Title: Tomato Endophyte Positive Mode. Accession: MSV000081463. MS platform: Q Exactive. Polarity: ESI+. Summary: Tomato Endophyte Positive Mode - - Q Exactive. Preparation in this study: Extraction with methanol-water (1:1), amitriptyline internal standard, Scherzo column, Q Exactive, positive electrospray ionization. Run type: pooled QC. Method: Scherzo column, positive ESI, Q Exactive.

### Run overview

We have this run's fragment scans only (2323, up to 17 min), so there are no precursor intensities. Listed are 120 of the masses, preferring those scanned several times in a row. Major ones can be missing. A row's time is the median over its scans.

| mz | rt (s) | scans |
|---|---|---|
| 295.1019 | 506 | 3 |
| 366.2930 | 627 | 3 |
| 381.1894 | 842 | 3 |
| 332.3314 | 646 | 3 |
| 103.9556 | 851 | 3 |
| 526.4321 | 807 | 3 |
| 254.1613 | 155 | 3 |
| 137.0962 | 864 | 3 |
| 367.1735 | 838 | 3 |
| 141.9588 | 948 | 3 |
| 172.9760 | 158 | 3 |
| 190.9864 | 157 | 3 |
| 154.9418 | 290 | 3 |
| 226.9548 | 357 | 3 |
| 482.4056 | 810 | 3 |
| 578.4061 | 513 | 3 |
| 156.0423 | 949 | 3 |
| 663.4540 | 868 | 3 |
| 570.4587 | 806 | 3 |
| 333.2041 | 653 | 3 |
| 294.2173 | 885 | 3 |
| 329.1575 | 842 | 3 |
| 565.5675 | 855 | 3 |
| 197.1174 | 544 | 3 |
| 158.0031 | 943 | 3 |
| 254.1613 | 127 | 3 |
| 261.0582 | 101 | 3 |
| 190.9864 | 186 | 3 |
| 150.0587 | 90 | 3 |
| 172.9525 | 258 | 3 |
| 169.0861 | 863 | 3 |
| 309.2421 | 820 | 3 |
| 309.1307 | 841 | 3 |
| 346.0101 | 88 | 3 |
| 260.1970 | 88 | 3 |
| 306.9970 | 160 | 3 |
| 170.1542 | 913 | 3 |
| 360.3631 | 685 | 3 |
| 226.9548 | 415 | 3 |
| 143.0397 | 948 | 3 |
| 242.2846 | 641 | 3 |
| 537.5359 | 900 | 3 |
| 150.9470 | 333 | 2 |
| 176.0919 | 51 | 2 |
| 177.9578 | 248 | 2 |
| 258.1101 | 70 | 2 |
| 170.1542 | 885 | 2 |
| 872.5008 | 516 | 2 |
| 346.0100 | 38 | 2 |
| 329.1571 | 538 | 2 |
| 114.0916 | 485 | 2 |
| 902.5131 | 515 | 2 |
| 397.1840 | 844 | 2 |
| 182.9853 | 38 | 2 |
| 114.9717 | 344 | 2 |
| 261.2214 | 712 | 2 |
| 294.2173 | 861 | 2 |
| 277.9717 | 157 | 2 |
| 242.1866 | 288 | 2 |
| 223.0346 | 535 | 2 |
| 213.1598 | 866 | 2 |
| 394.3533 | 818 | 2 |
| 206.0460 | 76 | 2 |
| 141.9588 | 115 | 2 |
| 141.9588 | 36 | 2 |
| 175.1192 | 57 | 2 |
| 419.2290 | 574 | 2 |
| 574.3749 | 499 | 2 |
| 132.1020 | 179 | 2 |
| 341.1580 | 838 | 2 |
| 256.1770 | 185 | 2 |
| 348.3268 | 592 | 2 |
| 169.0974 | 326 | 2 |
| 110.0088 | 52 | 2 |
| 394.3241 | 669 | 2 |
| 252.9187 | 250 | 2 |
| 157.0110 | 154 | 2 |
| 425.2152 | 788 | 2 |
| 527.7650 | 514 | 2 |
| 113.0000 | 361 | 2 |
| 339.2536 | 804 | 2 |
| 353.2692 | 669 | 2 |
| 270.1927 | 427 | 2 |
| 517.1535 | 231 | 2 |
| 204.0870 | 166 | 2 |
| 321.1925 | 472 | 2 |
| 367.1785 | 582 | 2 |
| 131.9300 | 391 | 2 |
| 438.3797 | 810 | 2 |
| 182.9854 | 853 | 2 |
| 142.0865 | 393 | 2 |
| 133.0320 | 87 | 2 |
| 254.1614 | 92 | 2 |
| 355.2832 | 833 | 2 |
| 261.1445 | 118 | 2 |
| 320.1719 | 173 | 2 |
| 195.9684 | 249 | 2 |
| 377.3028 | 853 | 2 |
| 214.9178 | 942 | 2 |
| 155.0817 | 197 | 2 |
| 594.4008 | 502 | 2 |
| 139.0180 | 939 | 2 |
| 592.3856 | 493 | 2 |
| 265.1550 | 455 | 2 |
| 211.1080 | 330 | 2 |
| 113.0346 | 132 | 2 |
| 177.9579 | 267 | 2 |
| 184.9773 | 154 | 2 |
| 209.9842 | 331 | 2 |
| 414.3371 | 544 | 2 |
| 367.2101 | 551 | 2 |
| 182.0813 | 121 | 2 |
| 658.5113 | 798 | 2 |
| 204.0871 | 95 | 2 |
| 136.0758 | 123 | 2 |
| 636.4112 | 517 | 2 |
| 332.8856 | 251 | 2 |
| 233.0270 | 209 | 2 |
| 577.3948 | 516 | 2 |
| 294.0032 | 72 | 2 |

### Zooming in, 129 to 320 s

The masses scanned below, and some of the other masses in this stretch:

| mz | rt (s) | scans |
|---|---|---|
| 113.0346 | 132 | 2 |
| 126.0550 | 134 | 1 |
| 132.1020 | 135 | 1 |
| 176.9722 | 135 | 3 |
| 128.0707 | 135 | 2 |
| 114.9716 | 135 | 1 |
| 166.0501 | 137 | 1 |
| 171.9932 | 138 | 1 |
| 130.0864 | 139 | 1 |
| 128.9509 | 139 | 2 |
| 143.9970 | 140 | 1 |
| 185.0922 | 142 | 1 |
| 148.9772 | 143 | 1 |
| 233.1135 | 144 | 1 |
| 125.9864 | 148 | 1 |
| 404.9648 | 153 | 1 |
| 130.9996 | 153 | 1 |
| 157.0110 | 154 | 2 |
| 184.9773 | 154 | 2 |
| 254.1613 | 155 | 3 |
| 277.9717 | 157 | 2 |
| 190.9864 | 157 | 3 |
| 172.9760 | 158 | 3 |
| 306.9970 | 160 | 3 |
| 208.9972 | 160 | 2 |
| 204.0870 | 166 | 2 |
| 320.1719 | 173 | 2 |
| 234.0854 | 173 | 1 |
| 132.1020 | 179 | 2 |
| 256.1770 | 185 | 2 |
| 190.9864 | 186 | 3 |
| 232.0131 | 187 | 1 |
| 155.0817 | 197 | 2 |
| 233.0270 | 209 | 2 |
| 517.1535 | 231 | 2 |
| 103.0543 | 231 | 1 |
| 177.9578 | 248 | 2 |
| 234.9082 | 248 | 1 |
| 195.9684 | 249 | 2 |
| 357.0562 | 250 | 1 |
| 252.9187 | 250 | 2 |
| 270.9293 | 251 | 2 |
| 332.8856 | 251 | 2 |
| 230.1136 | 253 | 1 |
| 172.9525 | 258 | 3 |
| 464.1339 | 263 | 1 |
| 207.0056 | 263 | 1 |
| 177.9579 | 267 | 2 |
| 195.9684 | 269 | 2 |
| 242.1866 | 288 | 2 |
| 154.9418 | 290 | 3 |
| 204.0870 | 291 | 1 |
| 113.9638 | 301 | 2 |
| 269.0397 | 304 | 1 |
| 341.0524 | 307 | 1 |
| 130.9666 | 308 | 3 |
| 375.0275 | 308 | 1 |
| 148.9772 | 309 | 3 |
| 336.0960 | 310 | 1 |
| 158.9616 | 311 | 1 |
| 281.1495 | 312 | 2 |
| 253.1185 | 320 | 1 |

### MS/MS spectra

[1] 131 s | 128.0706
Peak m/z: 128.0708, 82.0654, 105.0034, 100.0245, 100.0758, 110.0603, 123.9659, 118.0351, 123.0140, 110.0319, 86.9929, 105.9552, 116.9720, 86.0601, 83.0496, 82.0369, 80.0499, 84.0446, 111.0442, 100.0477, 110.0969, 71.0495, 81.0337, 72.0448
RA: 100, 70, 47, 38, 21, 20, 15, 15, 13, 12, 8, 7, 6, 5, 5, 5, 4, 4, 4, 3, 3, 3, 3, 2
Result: Neutral losses: H2O to 110.0603, CO to 100.0758, CH2O2 to 82.0654. Assigned ions: 110.0603 C6H8NO+, 100.0758 C5H10NO+, 86.0601 C4H8NO+, 82.0654 C5H8N+. The ion is C6H10NO2+.

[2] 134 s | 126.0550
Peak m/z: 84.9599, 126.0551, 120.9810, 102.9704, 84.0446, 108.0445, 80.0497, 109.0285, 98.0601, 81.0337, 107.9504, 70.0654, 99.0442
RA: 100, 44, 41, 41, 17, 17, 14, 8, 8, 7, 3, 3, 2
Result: Neutral losses: H2O to 108.0445, C2H2O to 84.0446, CH2O2 to 80.0497. Assigned ions: 109.0285 C6H5O2+, 108.0445 C6H6NO+, 84.0446 C4H6NO+, 80.0497 C5H6N+. Ion C6H8NO2+, likely [M+H]+ of C6H7NO2; structure open. Much of the strong signal is not assigned to this ion.

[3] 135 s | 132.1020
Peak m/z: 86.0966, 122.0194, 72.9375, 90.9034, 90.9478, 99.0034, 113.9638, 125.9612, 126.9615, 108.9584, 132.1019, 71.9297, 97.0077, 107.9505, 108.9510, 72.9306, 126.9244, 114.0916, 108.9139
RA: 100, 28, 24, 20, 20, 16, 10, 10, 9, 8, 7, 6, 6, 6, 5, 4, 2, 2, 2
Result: Neutral losses: CH2O2 to 86.0966. Ion C6H14NO2+, likely [M+H]+ of C6H13NO2; structure open. Much of the strong signal is not assigned to this ion.

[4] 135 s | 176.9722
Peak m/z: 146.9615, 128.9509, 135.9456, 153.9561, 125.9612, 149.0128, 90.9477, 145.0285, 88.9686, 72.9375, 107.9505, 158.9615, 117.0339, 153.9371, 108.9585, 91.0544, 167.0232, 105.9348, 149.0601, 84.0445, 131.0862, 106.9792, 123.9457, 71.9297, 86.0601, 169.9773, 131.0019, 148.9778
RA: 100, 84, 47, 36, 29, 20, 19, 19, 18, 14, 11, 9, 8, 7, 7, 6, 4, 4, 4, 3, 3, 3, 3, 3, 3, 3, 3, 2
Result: Reads as inorganic or metal-containing ion. Estimated probability 0.80.

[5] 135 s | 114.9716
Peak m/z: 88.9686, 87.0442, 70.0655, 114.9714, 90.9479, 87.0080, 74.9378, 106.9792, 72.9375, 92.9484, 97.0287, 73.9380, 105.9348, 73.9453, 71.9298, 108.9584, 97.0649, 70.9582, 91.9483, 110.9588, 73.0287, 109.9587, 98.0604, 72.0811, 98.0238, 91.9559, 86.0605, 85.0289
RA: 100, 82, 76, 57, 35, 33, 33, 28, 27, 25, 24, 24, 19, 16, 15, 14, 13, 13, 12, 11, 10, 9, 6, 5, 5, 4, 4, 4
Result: Reads as inorganic or metal-containing ion. Estimated probability 0.80.

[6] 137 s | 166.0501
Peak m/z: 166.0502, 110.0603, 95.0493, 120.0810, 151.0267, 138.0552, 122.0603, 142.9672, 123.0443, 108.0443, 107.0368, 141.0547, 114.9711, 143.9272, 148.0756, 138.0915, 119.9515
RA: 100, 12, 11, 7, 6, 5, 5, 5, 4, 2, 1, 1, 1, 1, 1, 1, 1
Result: Neutral losses: CO to 138.0552, HNCO to 123.0443, CO2 to 122.0603. Ion C8H8NO3+, likely [M+H]+ of C8H7NO3; structure open. Estimated probability 0.88.
Chance of each structure for C8H7NO3 [M+H]+: 46% Coixol, COc1ccc2nc(O)oc2c1; 11% 5-methoxy-3H-1,3-benzoxazol-2-one, COc1ccc2oc(=O)[nH]c2c1; 43% none of these

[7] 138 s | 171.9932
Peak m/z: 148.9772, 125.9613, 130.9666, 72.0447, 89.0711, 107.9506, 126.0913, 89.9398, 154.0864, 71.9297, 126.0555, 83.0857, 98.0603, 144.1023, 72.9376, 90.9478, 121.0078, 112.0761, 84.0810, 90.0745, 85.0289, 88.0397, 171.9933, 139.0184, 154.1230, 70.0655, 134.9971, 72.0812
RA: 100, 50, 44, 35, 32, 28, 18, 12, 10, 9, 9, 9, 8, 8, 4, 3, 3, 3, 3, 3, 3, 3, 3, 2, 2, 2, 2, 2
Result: Likely iron adduct ion: FeC4H8N2O2+. Estimated probability 0.90.

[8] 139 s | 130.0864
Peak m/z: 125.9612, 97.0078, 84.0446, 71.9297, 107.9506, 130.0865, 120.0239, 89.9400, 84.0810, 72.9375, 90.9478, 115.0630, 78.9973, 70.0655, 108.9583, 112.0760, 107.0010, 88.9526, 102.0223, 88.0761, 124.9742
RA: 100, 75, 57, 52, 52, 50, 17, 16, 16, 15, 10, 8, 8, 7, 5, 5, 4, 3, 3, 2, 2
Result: Neutral losses: CH2O2 to 84.0810, C2H6O to 84.0446. Fragments: 112.0760 C6H10NO+, 84.0810 C5H10N+, 84.0446 C4H6NO+, 70.0655 C4H8N+. Ion C6H12NO2+, likely [M+H]+ of C6H11NO2; structure open. Much of the strong signal is not assigned to this ion.

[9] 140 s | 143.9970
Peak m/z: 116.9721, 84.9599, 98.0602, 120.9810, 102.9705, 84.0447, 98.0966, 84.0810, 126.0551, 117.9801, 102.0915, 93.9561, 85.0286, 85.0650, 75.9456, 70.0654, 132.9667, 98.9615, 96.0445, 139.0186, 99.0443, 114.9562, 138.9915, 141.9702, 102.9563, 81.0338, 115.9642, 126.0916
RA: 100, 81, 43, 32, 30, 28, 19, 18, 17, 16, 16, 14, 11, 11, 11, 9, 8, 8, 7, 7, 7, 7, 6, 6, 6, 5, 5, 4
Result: Likely calcium adduct ion: CaC4H5N2Na+. This scan alone may not settle the call. Estimated probability 0.78.

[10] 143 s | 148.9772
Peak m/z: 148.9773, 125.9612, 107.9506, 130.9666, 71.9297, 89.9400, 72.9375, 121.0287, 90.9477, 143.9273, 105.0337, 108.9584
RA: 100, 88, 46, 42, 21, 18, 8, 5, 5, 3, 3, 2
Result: Likely iron adduct ion: FeC2H7NO3+. Estimated probability 0.97.

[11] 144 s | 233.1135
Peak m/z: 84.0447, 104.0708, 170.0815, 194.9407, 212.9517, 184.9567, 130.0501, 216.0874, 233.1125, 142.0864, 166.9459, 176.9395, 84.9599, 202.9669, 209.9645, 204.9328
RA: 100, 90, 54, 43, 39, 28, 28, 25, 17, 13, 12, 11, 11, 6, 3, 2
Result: Neutral losses: NH3 to 216.0874, C5H7NO3 to 104.0708. Tentatively gamma-Glutamyl-2-aminobutyric acid, CCC(NC(=O)CCC(N)C(=O)O)C(=O)O (C9H16N2O5, [M+H]+). Estimated probability 0.52. Likely class: Carboxylic acids and derivatives.
Chance of each structure for C9H16N2O5 [M+H]+: 52% gamma-Glutamyl-2-aminobutyric acid, CCC(NC(=O)CCC(N)C(=O)O)C(=O)O; 3% CC(CNC(=O)CCC(N)C(=O)O)C(=O)O; 45% none of these

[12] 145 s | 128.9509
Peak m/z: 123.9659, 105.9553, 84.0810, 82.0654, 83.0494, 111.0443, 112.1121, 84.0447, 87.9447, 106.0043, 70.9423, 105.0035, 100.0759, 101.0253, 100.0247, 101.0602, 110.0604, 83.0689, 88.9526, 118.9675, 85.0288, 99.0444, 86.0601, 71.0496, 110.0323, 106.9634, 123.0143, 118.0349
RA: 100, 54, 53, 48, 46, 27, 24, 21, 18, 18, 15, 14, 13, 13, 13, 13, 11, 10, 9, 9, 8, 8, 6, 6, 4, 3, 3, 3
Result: No confident match or formula.

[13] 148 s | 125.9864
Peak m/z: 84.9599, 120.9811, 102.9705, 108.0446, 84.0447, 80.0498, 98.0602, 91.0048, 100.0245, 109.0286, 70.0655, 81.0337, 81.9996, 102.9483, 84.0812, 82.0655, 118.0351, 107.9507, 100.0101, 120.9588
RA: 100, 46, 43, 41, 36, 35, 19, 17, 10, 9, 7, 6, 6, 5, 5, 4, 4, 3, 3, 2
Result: Likely calcium adduct ion: CaC3H4NO2+. Estimated probability 0.65.

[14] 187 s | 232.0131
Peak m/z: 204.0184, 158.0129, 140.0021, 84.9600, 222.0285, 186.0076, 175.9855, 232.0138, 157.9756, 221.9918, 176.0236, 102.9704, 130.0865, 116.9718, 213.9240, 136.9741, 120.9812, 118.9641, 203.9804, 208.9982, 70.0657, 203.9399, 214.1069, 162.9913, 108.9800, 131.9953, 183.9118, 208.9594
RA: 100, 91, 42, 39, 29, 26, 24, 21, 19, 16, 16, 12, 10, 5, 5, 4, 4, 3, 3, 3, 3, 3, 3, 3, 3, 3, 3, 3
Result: Likely calcium adduct ion: CaC6H10NO6+. Estimated probability 0.95.

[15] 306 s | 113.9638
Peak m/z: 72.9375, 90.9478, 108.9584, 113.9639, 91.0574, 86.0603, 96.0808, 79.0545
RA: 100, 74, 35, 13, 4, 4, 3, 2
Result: Likely iron adduct ion: FeC2H4NO+. Estimated probability 0.97.

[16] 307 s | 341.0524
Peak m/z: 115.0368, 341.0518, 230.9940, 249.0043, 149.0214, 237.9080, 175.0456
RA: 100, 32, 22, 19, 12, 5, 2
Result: Likely O=S(=O)(O)CC1OC(OCC(O)CO)C(O)C(O)C1O or a close isomer (C9H18O10S, [M+Na]+). Estimated probability 0.70. Likely class: Glycerolipids.

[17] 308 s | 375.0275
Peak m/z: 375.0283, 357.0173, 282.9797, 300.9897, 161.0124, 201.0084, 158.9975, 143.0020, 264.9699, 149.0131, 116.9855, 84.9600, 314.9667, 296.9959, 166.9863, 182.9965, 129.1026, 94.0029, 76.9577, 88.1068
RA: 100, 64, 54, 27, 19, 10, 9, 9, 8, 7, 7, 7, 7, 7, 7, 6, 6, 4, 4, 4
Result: Reads as metal adduct ion. This scan alone may not settle the call. Estimated probability 0.79.

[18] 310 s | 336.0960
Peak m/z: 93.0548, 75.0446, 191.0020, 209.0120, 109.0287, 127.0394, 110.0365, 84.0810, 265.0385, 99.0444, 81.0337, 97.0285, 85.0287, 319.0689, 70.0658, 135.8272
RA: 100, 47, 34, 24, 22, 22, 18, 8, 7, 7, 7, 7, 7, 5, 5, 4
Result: Appears at about the same time as scan 16, and together they fit one molecule, C9H18O10S, as [M+Na]+ there and [M+NH4]+ here. [M+NH4]+ of C9H18O10S; a weak lead is O=S(=O)(O)CC1OC(OCC(O)CO)C(O)C(O)C1O or something close to it. Estimated probability 0.68. Likely class: Glycerolipids.

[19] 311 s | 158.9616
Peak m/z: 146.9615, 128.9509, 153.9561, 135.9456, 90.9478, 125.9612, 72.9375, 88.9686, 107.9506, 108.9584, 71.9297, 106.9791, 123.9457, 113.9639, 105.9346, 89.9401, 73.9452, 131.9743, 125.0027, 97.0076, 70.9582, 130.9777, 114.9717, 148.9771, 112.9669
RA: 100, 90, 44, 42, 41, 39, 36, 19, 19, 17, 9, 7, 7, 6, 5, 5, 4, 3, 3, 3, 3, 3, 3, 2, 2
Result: Reads as salt cluster ion. Estimated probability 0.80.

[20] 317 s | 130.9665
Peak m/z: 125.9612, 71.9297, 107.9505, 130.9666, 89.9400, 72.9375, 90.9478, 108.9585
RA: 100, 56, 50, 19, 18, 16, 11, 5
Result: Reads as inorganic or metal-containing ion. Estimated probability 0.80.

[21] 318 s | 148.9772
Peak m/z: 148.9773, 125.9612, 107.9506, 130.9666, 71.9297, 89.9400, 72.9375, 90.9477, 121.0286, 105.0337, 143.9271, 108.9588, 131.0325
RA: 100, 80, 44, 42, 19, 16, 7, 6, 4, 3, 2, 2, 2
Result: Likely iron adduct ion: FeC2H7NO3+. Estimated probability 0.97.

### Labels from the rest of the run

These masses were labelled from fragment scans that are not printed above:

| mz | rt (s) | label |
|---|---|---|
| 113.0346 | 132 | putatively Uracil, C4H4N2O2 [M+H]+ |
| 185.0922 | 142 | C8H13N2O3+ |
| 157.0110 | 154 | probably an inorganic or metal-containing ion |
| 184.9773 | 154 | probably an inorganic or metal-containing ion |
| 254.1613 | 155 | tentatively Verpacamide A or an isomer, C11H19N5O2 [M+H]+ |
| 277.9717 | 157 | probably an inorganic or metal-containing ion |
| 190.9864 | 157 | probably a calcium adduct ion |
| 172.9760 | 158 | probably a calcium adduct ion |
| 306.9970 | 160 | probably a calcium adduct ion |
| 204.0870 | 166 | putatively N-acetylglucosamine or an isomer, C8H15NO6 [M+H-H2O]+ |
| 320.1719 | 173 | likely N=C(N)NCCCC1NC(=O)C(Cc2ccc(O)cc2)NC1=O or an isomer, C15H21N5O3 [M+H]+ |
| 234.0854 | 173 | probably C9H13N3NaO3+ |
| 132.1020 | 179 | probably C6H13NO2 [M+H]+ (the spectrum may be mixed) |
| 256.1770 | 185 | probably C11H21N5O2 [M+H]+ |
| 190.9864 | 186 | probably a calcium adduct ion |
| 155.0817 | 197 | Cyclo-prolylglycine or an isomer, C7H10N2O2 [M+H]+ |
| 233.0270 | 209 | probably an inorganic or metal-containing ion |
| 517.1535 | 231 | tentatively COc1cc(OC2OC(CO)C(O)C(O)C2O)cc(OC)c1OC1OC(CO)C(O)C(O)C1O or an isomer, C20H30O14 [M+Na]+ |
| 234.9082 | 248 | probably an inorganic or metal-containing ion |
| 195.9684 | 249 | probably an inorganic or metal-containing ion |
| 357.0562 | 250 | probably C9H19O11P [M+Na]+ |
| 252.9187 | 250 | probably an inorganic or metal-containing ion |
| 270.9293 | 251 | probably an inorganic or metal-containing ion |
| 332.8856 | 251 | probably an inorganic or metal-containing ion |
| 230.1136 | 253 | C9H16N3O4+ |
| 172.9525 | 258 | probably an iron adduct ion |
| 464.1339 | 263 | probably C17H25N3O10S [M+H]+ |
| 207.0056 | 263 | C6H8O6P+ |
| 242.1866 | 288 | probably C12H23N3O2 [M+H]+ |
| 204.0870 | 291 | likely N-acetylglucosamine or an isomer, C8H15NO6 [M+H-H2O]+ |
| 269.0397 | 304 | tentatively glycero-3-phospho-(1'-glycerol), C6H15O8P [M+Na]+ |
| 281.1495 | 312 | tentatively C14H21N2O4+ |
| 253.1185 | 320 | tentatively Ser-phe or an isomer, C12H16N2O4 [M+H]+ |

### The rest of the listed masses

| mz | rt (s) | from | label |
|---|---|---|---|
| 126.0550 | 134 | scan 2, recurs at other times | probably C6H7NO2 [M+H]+ (the spectrum may be mixed) (perhaps background, or a peak's tail) |
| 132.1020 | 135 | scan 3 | probably C6H13NO2 [M+H]+ (the spectrum may be mixed) |
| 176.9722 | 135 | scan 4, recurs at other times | probably an inorganic or metal-containing ion (perhaps background, or a peak's tail) |
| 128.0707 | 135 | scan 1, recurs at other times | probably C6H10NO2+ (perhaps background, or a peak's tail) |
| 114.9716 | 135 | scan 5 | probably an inorganic or metal-containing ion |
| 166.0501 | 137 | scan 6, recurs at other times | probably C8H7NO3 [M+H]+ (perhaps background, or a peak's tail) |
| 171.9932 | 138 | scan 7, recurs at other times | probably an iron adduct ion (perhaps background, or a peak's tail) |
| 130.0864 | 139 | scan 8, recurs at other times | probably C6H11NO2 [M+H]+ (the spectrum may be mixed) (perhaps background, or a peak's tail) |
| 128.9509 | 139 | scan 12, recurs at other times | no label (perhaps background, or a peak's tail) |
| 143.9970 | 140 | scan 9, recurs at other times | probably a calcium adduct ion (perhaps background, or a peak's tail) |
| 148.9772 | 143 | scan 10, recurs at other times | probably an iron adduct ion (perhaps background, or a peak's tail) |
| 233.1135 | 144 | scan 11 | tentatively gamma-Glutamyl-2-aminobutyric acid, C9H16N2O5 [M+H]+ |
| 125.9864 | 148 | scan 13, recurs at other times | probably a calcium adduct ion (perhaps background, or a peak's tail) |
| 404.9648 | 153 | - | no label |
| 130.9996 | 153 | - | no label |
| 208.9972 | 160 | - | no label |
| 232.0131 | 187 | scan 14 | probably a calcium adduct ion |
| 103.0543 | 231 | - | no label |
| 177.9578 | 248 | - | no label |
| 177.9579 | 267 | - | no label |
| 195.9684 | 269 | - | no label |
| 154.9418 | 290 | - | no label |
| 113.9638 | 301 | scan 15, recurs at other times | probably an iron adduct ion (perhaps background, or a peak's tail) |
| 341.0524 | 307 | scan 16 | likely O=S(=O)(O)CC1OC(OCC(O)CO)C(O)C(O)C1O or an isomer, C9H18O10S [M+Na]+ |
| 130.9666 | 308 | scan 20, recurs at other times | probably an inorganic or metal-containing ion (perhaps background, or a peak's tail) |
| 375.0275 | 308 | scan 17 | probably a metal adduct ion |
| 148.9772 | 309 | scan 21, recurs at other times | probably an iron adduct ion (perhaps background, or a peak's tail) |
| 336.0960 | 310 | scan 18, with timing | probably [M+NH4]+ of the molecule that gives 341.0524 (likely O=S(=O)(O)CC1OC(OCC(O)CO)C(O)C(O)C1O or an isomer) |
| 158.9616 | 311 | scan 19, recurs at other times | probably a salt cluster ion (perhaps background, or a peak's tail) |

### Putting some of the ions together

- At 307 s, 2 masses probably come from one molecule, likely O=S(=O)(O)CC1OC(OCC(O)CO)C(O)C(O)C1O or an isomer (C9H18O10S): 341.0524 [M+Na]+ and 336.0960 [M+NH4]+.